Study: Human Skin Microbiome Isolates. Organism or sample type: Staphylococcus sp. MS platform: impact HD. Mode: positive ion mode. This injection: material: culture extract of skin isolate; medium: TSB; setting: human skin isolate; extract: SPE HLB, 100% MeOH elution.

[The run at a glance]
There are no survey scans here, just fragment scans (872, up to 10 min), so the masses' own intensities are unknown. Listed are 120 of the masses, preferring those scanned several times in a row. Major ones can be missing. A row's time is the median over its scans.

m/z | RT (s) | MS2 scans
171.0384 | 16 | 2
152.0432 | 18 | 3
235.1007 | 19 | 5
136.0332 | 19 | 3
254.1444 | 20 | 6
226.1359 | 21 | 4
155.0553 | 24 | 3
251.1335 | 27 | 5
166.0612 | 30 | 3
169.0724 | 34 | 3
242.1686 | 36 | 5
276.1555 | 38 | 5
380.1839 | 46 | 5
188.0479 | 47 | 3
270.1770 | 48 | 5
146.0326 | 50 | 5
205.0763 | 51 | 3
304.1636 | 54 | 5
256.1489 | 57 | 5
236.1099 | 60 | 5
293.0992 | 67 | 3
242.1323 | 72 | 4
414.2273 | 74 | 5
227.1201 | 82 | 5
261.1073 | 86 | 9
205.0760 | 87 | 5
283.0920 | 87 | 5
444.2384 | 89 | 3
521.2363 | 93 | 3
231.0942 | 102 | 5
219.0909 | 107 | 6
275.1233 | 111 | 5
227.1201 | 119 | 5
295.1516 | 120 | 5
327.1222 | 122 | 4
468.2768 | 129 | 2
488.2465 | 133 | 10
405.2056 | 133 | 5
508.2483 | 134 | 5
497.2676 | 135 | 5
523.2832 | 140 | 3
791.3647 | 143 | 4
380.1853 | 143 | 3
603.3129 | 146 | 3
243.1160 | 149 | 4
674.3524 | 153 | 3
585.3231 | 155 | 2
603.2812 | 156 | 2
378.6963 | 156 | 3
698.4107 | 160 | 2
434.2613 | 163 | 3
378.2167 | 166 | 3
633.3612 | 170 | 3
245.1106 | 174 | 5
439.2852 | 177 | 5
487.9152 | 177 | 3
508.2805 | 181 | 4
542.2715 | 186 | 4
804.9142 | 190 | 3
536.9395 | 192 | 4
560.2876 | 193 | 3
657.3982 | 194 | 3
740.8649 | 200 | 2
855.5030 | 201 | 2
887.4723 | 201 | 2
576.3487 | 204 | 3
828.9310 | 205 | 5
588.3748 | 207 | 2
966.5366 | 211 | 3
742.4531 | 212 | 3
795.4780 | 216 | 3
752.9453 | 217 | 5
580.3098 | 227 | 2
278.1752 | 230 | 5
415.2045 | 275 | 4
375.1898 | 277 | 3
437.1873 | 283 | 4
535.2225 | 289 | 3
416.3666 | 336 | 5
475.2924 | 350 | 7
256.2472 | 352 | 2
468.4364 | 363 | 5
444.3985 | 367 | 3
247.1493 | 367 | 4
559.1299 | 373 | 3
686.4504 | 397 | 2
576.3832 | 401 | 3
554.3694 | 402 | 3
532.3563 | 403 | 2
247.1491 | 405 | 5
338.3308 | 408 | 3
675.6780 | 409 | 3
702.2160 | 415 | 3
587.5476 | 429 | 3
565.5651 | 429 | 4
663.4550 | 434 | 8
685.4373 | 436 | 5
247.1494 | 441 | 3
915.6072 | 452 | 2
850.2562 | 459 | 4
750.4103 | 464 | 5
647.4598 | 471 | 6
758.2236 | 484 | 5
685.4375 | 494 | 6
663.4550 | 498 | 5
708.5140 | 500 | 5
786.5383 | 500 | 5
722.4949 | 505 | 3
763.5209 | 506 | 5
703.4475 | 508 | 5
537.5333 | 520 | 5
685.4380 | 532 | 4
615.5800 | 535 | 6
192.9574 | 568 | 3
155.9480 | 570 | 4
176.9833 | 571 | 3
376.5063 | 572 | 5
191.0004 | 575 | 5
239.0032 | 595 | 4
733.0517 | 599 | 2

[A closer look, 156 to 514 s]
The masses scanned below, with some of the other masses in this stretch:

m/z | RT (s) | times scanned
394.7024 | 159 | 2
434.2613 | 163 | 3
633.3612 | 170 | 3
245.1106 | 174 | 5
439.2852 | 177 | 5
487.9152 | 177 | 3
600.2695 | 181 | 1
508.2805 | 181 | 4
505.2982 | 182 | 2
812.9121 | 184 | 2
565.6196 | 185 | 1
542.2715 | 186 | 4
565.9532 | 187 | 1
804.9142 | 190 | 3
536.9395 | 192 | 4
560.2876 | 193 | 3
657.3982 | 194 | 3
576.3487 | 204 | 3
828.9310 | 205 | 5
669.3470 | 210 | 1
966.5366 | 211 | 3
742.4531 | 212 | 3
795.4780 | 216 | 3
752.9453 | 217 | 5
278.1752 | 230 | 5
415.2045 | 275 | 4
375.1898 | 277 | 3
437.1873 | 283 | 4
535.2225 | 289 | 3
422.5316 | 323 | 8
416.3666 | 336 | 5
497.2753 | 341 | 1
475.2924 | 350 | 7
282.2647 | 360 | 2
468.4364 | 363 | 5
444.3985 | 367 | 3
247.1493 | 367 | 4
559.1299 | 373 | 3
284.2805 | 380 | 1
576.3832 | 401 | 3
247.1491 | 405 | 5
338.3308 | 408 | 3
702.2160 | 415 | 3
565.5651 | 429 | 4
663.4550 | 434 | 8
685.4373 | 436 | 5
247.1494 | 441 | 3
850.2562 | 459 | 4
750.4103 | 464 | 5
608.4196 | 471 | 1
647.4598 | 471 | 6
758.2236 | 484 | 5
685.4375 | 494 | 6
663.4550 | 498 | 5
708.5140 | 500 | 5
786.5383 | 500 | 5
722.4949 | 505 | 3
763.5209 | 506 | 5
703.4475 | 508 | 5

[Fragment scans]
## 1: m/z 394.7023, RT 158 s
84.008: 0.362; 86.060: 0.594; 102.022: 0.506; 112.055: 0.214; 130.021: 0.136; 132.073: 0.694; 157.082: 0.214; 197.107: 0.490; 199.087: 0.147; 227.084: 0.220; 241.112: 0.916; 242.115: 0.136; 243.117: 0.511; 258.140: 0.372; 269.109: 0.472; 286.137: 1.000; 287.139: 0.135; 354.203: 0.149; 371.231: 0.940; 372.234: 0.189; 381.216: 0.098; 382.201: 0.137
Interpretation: Low-mass fragments fit 86.060 C4H8NO+, 84.008 C3H2NO2+. Formula: undetermined. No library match.

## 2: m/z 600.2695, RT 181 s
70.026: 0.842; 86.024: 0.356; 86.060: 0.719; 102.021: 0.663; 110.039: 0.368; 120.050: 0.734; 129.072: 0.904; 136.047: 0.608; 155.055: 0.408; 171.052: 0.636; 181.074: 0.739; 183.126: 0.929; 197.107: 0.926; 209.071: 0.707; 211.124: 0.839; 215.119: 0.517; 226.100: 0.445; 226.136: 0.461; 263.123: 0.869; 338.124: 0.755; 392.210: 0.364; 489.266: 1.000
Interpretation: Low-mass fragments fit 86.060 C4H8NO+. Formula: undetermined. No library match.

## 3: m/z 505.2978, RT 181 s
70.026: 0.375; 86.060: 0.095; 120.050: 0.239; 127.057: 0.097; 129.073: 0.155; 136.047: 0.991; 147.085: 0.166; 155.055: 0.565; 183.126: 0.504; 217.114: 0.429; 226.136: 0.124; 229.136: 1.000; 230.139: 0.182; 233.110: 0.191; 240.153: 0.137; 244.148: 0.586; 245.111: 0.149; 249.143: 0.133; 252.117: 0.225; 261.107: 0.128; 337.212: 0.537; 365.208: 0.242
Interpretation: Low-mass fragments fit 86.060 C4H8NO+. Formula: undetermined. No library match.

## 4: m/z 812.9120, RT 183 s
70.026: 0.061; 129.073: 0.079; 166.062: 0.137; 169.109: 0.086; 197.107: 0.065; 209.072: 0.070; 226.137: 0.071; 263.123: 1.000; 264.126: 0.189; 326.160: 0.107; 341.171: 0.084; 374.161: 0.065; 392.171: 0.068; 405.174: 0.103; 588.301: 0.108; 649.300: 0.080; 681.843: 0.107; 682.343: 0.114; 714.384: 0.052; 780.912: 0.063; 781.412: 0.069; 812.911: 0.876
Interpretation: Low-mass fragments fit 169.109 C7H13N4O+. Formula: undetermined. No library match.

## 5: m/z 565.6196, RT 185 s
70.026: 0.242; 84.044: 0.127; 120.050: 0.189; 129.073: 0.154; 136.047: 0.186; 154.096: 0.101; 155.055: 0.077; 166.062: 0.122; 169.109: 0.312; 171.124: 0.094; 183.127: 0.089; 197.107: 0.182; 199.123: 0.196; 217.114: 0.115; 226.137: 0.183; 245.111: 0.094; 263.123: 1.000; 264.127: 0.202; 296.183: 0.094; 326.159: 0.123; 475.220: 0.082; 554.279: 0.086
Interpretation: Low-mass fragments fit 171.124 C7H15N4O+, 84.044 C4H6NO+. Formula: undetermined. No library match.

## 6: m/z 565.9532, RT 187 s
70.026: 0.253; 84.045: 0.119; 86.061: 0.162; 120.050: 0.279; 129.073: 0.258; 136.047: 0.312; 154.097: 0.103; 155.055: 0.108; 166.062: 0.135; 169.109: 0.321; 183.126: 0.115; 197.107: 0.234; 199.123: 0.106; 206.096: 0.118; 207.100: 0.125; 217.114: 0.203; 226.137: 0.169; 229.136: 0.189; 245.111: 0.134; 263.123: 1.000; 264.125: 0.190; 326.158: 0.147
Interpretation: Low-mass fragments fit 169.109 C7H13N4O+, 84.045 C4H6NO+. Formula: undetermined. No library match.

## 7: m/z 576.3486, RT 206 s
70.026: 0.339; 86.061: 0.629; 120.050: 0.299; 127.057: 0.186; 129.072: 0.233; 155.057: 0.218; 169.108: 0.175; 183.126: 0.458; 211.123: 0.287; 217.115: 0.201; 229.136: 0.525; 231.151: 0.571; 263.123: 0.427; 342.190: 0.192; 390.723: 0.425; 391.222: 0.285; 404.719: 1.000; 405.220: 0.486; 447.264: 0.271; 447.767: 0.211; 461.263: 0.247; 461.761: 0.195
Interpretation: Low-mass fragments fit 169.108 C7H13N4O+, 86.061 C4H8NO+. Formula: undetermined. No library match.

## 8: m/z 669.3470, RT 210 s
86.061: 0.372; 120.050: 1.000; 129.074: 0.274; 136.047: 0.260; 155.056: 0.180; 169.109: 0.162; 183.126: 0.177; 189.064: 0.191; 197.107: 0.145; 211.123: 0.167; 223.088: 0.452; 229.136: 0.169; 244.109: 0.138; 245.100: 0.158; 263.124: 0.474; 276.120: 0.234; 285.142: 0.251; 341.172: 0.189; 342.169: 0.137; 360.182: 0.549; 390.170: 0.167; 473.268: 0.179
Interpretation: Low-mass fragments fit 86.061 C4H8NO+. Formula: undetermined. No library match.

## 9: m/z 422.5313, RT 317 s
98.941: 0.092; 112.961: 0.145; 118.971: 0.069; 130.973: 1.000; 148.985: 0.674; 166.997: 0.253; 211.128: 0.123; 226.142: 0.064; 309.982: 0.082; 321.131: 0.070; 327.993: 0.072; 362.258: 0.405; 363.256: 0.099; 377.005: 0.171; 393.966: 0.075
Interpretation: Reads as inorganic or metal-containing ion. This scan alone may not settle the call. Confidence 0.76.

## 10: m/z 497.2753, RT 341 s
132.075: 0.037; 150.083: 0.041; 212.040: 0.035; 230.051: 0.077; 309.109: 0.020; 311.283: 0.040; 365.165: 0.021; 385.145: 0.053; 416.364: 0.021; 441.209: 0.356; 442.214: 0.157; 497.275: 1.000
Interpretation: Tentative composition C26H34N8NaO+. This scan alone may not settle the call.

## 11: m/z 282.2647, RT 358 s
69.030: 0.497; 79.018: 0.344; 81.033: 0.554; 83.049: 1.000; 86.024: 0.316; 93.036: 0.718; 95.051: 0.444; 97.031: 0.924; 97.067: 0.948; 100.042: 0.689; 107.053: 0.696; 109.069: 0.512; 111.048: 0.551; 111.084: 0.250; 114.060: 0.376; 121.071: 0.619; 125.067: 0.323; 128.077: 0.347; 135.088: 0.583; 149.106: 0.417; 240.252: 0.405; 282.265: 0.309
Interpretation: Low-mass fragments fit 79.018 C5H3O+. Formula: undetermined. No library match.

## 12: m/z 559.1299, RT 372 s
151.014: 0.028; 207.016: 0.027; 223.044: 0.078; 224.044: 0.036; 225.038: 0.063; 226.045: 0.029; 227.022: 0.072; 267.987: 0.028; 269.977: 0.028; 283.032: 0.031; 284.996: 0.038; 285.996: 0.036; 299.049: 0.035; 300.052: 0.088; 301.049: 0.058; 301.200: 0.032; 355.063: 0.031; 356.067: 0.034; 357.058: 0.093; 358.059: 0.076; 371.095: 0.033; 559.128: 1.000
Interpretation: Tentative composition C26H25ClN6NaO3S+. This scan alone may not settle the call. Confidence 0.69.
Possible structures for C26H25ClN6O3S [M+Na]+ (probability): 0.08 N#CCCN(C1CCCC1)S(=O)(=O)c1ccc(Nc2ncc3c(n2)-c2ccc(Cl)cc2NC(=O)C3)cc1; 0.03 [C-]#[N+]CCN(C1CCCC1)S(=O)(=O)c1ccc(Nc2ncc3c(n2)-c2ccc(Cl)cc2NC(=O)C3)cc1; 0.89 something else
Assigned peaks: 225.038 C9H6N4NaO2+; 226.045 C11H13ClNS+; 559.128 precursor

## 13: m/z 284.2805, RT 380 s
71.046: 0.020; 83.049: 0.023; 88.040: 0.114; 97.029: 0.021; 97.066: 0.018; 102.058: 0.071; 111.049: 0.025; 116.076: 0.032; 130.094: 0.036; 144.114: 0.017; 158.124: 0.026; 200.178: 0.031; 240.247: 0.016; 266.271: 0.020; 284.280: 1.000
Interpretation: Low-mass fragments fit 83.049 C5H7O+. Formula: undetermined. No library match.

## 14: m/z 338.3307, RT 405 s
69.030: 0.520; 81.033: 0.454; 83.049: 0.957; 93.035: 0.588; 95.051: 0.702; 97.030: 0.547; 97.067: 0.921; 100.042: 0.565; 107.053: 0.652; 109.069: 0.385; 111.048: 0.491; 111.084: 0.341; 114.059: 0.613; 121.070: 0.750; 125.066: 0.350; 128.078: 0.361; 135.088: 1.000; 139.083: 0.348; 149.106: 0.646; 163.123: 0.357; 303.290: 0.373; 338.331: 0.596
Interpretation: Formula: undetermined. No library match.

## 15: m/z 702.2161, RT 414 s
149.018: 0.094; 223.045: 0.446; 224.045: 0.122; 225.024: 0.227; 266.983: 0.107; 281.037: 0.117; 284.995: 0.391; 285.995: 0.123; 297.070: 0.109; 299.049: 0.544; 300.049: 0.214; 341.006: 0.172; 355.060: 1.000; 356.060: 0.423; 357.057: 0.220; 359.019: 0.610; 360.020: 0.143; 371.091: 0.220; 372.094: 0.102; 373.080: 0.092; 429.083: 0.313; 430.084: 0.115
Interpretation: Ranked ion formulas (unconfirmed): C32H36N3O15+ 0.17. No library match.

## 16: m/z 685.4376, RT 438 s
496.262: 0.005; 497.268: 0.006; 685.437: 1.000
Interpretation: Ion formula C42H63NaO4P+; adduct and structure open. Another ion of the same compound would help confirm this.

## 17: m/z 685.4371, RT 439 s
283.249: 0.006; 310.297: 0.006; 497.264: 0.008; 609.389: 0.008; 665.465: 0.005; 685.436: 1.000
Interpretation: Tentative composition C37H67O7P2+. This scan alone may not settle the call.

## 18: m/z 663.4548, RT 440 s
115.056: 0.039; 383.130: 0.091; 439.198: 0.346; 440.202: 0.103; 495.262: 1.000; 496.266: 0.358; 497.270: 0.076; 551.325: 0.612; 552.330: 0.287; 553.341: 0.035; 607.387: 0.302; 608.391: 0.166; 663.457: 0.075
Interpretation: Ion formula C42H64O4P+; adduct and structure open. This scan alone may not settle the call.

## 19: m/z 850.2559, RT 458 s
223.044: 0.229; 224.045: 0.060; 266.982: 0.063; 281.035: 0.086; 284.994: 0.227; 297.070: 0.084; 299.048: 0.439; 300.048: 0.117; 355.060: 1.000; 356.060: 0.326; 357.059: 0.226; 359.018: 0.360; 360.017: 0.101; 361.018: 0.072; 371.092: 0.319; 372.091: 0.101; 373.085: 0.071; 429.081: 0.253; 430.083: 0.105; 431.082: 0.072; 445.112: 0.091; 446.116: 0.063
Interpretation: Tentative composition C42H44NO18+. Another ion of the same compound would help confirm this. Confidence 0.78.
Assigned peaks: 223.044 C7H11O8+; 300.048 C12H12O9+•; 360.017 C9H12O15+•; 371.092 C23H15O5+; 372.091 C15H18NO10+; 429.081 C21H17O10+; 431.082 C17H19O13+; 445.112 C22H21O10+

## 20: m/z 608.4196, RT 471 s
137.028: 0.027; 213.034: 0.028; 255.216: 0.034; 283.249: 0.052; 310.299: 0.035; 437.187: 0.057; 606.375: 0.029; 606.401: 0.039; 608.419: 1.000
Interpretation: Tentative composition C31H64NO6P2+. This scan alone may not settle the call.

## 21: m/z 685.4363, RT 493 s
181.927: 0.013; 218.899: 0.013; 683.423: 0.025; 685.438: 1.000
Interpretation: Ion formula C42H63NaO4P+; adduct and structure open. Another ion of the same compound would help confirm this.

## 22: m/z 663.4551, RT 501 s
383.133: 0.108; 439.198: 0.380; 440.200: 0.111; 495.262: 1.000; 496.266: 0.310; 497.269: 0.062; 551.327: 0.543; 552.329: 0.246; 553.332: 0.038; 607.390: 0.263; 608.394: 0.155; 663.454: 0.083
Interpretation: Ion formula C42H64O4P+; adduct and structure open. This scan alone may not settle the call.

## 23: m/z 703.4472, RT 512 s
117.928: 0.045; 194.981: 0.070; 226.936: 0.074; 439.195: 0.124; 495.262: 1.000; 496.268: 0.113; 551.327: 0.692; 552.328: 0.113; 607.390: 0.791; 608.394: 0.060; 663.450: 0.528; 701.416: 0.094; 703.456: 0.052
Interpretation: Tentative composition C42H65NaO5P+. Confidence 0.87.
Assigned peaks: 194.981 C6H5NaO4P+; 495.262 C28H41NaO4P+

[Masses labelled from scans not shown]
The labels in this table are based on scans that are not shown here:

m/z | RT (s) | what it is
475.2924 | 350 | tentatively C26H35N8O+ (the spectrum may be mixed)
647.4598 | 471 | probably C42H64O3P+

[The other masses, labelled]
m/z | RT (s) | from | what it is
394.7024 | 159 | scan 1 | unlabelled
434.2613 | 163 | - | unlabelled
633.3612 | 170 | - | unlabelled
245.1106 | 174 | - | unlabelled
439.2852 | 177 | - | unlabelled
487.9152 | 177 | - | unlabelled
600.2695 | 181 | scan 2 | unlabelled
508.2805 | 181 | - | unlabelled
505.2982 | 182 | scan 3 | unlabelled
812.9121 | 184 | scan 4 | unlabelled
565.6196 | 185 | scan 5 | unlabelled
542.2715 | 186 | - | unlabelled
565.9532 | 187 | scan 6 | unlabelled
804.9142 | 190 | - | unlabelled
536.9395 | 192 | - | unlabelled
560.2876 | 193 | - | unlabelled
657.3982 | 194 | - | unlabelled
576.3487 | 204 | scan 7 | unlabelled
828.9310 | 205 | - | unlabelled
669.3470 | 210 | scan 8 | unlabelled
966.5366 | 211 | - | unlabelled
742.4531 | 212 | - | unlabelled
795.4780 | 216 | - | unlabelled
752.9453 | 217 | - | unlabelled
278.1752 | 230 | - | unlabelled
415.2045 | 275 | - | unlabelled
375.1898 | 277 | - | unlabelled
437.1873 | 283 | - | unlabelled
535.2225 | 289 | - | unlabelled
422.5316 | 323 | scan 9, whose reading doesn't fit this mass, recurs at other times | unlabelled (perhaps background, or a peak's tail)
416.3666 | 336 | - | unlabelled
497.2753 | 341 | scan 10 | tentatively C26H34N8NaO+
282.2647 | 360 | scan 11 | unlabelled
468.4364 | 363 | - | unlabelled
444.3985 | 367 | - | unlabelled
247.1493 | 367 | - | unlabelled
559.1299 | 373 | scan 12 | tentatively C26H25ClN6NaO3S+
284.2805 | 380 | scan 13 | unlabelled
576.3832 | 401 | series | likely an ethoxylated polymer, in a series 44.026 Da apart in neutral mass
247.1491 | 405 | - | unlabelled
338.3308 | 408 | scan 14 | unlabelled
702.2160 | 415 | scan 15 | unlabelled
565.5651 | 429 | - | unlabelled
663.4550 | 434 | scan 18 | probably C42H64O4P+
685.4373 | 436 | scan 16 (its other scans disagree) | probably C42H63NaO4P+
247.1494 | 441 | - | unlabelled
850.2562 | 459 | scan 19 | tentatively C42H44NO18+
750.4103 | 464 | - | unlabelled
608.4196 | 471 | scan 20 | tentatively C31H64NO6P2+
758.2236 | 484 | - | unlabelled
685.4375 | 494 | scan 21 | probably C42H63NaO4P+
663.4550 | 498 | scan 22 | probably C42H64O4P+
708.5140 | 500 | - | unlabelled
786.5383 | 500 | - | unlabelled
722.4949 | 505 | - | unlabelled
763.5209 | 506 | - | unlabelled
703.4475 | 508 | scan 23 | tentatively C42H65NaO5P+